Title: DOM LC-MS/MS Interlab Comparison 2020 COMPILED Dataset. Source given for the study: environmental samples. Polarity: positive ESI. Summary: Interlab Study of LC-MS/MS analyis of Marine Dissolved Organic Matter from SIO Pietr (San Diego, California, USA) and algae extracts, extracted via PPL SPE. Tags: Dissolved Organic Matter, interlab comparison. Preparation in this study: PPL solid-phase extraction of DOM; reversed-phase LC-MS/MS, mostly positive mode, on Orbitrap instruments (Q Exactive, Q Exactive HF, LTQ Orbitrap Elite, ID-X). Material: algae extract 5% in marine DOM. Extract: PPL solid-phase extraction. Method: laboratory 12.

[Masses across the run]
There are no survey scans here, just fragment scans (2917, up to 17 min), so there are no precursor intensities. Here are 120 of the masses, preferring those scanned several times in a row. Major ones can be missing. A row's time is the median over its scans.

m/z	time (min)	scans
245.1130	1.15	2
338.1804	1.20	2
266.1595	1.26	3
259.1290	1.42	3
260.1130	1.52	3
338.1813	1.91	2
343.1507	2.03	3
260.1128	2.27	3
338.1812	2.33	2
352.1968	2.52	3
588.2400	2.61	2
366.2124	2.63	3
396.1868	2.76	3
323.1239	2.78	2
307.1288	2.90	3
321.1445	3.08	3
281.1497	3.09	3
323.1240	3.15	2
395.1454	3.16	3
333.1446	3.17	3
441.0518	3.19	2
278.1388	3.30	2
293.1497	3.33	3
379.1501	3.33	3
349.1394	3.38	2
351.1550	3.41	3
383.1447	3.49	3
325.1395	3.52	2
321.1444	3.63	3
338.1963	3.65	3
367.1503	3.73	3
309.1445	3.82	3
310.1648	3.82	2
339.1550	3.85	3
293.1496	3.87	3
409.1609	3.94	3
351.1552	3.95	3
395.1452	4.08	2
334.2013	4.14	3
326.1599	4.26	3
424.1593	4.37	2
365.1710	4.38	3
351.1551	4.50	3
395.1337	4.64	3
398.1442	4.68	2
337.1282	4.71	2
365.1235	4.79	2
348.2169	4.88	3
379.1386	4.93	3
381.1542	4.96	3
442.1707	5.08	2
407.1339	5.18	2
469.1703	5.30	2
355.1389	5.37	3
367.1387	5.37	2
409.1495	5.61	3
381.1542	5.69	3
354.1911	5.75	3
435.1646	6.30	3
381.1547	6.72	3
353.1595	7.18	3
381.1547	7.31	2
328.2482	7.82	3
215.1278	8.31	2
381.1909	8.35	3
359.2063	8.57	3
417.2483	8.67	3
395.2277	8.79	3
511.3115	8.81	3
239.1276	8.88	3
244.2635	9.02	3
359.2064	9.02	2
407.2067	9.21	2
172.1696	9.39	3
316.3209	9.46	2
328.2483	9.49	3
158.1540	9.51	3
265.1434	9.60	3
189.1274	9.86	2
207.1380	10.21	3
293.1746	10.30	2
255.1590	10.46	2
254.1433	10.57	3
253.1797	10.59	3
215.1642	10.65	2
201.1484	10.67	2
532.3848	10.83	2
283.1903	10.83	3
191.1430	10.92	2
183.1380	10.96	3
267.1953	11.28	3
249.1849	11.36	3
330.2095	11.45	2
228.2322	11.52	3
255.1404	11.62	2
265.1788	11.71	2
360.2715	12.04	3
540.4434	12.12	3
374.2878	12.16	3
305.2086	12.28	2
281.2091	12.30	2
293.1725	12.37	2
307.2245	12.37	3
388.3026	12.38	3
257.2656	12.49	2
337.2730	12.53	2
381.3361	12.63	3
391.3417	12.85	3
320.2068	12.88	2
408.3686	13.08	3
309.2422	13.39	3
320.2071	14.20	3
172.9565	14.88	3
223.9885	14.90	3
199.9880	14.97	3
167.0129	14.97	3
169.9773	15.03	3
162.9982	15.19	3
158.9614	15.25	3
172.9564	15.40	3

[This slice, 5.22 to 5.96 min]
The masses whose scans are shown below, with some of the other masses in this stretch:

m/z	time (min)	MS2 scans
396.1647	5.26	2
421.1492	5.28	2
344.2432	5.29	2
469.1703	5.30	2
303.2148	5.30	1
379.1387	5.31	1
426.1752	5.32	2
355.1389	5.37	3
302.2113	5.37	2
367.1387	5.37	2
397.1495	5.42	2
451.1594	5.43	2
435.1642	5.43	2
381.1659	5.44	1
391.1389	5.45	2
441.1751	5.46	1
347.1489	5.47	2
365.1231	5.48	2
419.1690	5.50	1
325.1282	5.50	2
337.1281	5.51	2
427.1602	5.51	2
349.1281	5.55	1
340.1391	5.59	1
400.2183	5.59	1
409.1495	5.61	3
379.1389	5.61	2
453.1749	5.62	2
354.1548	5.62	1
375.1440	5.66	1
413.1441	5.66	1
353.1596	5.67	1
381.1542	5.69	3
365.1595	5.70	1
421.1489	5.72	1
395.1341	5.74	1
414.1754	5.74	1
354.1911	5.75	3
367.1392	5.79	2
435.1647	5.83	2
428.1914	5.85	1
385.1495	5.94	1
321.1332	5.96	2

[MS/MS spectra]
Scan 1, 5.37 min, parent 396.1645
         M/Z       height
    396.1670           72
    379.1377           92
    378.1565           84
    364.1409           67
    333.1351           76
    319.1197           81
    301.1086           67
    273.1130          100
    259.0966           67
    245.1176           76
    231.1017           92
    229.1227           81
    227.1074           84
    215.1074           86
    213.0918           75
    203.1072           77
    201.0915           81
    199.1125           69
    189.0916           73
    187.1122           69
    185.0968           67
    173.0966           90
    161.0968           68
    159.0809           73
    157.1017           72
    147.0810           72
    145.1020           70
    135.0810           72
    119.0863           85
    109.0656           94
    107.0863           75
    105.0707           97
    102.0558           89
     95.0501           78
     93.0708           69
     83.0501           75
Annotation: Neutral losses: H2O to 378.1565, CH4O to 364.1409. The ion is C19H26NO8+. Estimated probability 1.00.

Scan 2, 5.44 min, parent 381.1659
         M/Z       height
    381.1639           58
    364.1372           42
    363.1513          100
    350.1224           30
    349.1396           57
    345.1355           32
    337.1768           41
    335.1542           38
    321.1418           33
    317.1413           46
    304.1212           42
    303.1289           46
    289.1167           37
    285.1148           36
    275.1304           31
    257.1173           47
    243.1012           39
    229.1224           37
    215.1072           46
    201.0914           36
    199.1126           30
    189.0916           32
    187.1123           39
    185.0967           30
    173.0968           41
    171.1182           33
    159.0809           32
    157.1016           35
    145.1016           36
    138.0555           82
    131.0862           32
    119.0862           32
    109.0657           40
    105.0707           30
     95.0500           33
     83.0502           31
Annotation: Reads as calcium adduct ion (CaC18H31NO3S+). Estimated probability 0.51.

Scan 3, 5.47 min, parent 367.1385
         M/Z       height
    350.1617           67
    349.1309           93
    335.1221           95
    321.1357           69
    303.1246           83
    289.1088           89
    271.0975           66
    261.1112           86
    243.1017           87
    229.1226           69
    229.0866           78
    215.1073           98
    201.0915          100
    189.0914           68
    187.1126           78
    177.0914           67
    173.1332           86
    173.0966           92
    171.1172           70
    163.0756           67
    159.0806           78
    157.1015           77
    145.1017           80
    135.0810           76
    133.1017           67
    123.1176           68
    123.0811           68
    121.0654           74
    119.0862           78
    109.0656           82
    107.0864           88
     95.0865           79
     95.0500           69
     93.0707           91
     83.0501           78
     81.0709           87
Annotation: C18H23O8+; most likely C18H22O8 as [M+H]+. No structure assigned. Estimated probability 0.93.

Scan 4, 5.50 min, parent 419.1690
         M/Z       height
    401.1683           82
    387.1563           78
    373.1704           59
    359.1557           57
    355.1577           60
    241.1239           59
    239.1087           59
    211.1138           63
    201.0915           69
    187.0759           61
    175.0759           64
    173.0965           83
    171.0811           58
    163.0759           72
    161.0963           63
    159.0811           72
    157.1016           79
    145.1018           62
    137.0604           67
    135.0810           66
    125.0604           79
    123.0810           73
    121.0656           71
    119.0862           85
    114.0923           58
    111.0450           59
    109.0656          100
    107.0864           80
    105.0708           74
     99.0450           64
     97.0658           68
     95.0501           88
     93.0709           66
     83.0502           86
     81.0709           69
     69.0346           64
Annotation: The ion is C22H27O8+. Estimated probability 1.00.

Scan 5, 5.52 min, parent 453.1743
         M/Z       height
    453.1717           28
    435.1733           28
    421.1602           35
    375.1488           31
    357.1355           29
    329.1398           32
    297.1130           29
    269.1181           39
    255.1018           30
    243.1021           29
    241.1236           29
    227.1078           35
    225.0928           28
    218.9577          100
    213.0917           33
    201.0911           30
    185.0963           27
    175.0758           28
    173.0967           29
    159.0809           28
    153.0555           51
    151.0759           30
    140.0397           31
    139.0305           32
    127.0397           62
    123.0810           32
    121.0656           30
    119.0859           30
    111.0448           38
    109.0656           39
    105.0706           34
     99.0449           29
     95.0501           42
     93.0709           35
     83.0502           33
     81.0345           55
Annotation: C22H29O10+; most likely C22H28O10 as [M+H]+. No structure assigned. Estimated probability 0.88.

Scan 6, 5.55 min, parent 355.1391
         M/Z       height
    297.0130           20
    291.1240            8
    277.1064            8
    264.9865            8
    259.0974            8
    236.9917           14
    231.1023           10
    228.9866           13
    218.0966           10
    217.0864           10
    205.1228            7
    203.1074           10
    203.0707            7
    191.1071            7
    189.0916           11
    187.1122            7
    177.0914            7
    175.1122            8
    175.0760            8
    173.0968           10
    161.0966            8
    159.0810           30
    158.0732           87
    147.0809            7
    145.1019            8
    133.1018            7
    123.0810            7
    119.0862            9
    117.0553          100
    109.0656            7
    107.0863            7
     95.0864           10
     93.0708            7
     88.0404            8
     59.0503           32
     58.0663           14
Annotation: C17H23O8+; most likely C17H22O8 as [M+H]+. No structure assigned. This scan alone may not settle the call. Estimated probability 0.86.

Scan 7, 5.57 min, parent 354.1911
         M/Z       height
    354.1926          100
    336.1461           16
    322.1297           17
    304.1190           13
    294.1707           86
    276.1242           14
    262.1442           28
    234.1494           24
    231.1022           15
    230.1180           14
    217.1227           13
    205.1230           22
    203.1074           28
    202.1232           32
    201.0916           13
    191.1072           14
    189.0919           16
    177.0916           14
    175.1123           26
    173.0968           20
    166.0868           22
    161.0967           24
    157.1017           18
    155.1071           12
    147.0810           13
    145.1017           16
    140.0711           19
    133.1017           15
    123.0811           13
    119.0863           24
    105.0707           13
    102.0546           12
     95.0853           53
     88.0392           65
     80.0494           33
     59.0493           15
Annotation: C18H28NO6+; most likely C18H27NO6 as [M+H]+. No structure assigned. Estimated probability 0.87.

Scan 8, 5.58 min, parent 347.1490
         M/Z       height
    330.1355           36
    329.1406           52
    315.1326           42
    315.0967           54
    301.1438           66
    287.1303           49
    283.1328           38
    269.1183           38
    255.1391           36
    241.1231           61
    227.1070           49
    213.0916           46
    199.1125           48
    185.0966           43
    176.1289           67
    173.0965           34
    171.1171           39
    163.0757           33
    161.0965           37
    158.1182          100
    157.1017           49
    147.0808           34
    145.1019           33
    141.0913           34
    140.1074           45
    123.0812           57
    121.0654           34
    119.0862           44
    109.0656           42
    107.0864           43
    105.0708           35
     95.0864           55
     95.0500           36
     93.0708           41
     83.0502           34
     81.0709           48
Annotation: Neutral losses: H2O to 329.1406, C2H4O2 to 287.1303, C6H10O5 to 185.0966, C6H8O6 to 171.1171. C19H23O6+; most likely C19H22O6 as [M+H]+. No structure assigned. Estimated probability 0.86.

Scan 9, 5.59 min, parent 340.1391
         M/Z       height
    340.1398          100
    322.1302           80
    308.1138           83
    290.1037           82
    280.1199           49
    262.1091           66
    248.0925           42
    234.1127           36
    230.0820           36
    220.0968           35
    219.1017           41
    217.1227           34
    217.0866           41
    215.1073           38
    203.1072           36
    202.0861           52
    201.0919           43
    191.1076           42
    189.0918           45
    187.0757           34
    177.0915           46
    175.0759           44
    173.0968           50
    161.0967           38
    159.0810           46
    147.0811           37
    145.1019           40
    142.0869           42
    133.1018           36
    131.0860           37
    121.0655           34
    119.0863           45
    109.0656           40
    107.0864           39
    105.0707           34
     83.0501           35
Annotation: Neutral losses: H2O to 322.1302, C2H4O2 to 280.1199. The ion is C16H22NO7+. Estimated probability 1.00.

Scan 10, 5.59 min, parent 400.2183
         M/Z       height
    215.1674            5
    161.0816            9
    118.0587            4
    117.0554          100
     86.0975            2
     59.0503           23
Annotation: Tentatively COC(=O)COCCOCCOCCOCCOCCOCC(=O)OC (C16H30O10, [M+NH4]+). Estimated probability 0.58.
Candidates for C16H30O10 [M+NH4]+, with the chance of each:
COC(=O)COCCOCCOCCOCCOCCOCC(=O)OC (0.58)
something else (0.42)

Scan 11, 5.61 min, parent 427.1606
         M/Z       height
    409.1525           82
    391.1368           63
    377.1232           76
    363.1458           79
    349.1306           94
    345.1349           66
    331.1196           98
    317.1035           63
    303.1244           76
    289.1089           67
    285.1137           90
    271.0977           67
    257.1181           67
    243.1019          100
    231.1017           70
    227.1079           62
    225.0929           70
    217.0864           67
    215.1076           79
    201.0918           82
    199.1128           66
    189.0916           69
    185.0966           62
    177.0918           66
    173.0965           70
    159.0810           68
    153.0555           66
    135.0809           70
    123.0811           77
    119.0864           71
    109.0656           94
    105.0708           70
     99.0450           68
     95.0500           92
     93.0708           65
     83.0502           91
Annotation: Neutral losses: H2O to 409.1525. C20H27O10+; most likely C20H26O10 as [M+H]+. No structure assigned. Estimated probability 0.96.

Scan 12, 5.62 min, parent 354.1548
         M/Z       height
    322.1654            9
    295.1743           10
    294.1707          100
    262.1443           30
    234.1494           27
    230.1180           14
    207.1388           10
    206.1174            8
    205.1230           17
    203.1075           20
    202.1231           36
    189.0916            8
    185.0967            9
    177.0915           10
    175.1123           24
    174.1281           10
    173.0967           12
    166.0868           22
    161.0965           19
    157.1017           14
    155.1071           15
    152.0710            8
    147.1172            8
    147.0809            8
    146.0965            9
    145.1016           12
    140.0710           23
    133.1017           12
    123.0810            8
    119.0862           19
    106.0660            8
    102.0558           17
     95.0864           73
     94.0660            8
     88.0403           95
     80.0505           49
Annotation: The ion is C17H24NO7+. Estimated probability 0.97.

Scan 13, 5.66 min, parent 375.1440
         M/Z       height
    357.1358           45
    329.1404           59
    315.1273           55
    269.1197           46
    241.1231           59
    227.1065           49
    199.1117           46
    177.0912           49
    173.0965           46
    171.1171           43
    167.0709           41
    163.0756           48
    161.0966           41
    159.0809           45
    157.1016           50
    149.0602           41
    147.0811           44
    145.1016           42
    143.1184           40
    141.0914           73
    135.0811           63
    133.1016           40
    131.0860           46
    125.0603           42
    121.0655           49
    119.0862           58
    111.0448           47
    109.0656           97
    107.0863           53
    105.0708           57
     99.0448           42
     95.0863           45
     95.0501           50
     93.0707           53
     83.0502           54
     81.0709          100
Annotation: Neutral losses: H2O to 357.1358, CH2O2 to 329.1404. C20H23O7+; most likely C20H22O7 as [M+H]+. No structure assigned. Estimated probability 0.88.

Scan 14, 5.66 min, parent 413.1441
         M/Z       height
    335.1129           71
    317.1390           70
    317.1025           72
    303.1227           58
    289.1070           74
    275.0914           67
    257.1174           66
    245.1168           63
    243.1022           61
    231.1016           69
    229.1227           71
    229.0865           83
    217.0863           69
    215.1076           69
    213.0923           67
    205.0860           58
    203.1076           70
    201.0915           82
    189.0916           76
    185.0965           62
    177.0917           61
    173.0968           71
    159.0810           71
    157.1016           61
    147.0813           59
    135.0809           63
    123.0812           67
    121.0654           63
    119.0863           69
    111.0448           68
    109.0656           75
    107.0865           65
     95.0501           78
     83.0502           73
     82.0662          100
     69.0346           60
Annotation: C19H25O10+; most likely C19H24O10 as [M+H]+. No structure assigned. Estimated probability 0.90.

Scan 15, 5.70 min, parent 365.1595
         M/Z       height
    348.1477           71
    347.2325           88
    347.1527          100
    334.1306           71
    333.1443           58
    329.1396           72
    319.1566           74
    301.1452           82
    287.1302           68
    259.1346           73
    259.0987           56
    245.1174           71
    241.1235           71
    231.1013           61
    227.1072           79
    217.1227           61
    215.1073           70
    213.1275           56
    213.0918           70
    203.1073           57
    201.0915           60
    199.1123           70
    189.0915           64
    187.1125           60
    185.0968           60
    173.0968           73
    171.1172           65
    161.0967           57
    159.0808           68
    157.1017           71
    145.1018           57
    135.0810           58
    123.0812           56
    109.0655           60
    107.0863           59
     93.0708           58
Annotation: Neutral losses: 2 H2O to 329.1396, CH2O2 to 319.1566, CH2O2 + H2O to 301.1452, C6H12O6 to 185.0968. C19H25O7+; most likely C19H24O7 as [M+H]+. No structure assigned. Estimated probability 0.88.

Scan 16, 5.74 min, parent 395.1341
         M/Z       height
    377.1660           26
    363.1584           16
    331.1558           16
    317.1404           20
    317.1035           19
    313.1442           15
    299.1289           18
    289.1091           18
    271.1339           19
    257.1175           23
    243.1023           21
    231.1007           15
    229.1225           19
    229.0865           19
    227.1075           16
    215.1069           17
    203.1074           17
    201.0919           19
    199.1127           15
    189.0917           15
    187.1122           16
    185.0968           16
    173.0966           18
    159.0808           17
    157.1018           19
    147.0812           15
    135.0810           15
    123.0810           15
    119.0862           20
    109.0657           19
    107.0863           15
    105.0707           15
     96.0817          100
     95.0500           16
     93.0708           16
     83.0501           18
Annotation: Tentative composition C19H23O9+. Another ion of the same compound would help confirm this. Estimated probability 0.78.

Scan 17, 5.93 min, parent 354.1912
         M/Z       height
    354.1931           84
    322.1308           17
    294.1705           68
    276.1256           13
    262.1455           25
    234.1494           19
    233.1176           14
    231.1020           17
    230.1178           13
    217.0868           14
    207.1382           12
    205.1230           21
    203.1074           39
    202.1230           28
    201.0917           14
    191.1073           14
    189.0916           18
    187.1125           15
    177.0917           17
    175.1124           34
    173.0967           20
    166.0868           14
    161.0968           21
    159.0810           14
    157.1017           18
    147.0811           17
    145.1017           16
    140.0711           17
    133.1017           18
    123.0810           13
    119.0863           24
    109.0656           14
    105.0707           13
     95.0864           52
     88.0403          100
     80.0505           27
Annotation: C18H28NO6+; most likely C18H27NO6 as [M+H]+. No structure assigned. Estimated probability 0.86.

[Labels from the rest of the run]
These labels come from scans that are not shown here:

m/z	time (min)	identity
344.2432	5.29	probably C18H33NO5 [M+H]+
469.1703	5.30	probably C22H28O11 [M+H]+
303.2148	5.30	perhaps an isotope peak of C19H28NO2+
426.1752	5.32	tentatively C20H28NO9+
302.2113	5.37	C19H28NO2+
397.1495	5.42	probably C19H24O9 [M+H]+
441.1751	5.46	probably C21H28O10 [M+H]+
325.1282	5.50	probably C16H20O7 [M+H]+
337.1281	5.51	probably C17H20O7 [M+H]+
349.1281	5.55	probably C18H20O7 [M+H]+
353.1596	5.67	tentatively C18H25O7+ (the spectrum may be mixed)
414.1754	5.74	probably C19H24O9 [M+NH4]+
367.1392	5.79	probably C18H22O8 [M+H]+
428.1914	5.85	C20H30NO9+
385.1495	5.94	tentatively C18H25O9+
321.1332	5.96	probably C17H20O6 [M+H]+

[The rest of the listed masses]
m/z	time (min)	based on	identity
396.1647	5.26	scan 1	C19H26NO8+
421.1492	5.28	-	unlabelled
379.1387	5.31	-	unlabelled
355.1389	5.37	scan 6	probably C17H22O8 [M+H]+
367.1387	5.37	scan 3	probably C18H22O8 [M+H]+
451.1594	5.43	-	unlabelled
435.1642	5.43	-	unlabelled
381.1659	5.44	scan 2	probably a calcium adduct ion
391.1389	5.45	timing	probably [M+H-2H2O]+ of the molecule that gives 427.1602 (C20H26O10)
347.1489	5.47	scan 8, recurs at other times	probably C19H22O6 [M+H]+ (perhaps background, or a peak's tail)
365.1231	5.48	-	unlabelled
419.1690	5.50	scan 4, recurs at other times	C22H27O8+ (perhaps background, or a peak's tail)
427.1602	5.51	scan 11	probably C20H26O10 [M+H]+
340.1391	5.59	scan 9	C16H22NO7+
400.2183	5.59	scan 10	tentatively COC(=O)COCCOCCOCCOCCOCCOCC(=O)OC, C16H30O10 [M+NH4]+, usually a lab contaminant
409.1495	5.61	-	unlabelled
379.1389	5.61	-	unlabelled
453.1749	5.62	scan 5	probably C22H28O10 [M+H]+
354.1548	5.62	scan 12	C17H24NO7+
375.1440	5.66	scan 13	probably C20H22O7 [M+H]+
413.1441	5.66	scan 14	probably C19H24O10 [M+H]+
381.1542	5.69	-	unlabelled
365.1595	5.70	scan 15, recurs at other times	probably C19H24O7 [M+H]+ (perhaps background, or a peak's tail)
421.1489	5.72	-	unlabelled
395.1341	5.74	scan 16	tentatively C19H23O9+
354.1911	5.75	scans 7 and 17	probably C18H27NO6 [M+H]+
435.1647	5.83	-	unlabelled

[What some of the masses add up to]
- At 5.51 min, 2 masses probably come from one molecule, C20H26O10: 427.1602 [M+H]+ and 391.1389 [M+H-2H2O]+.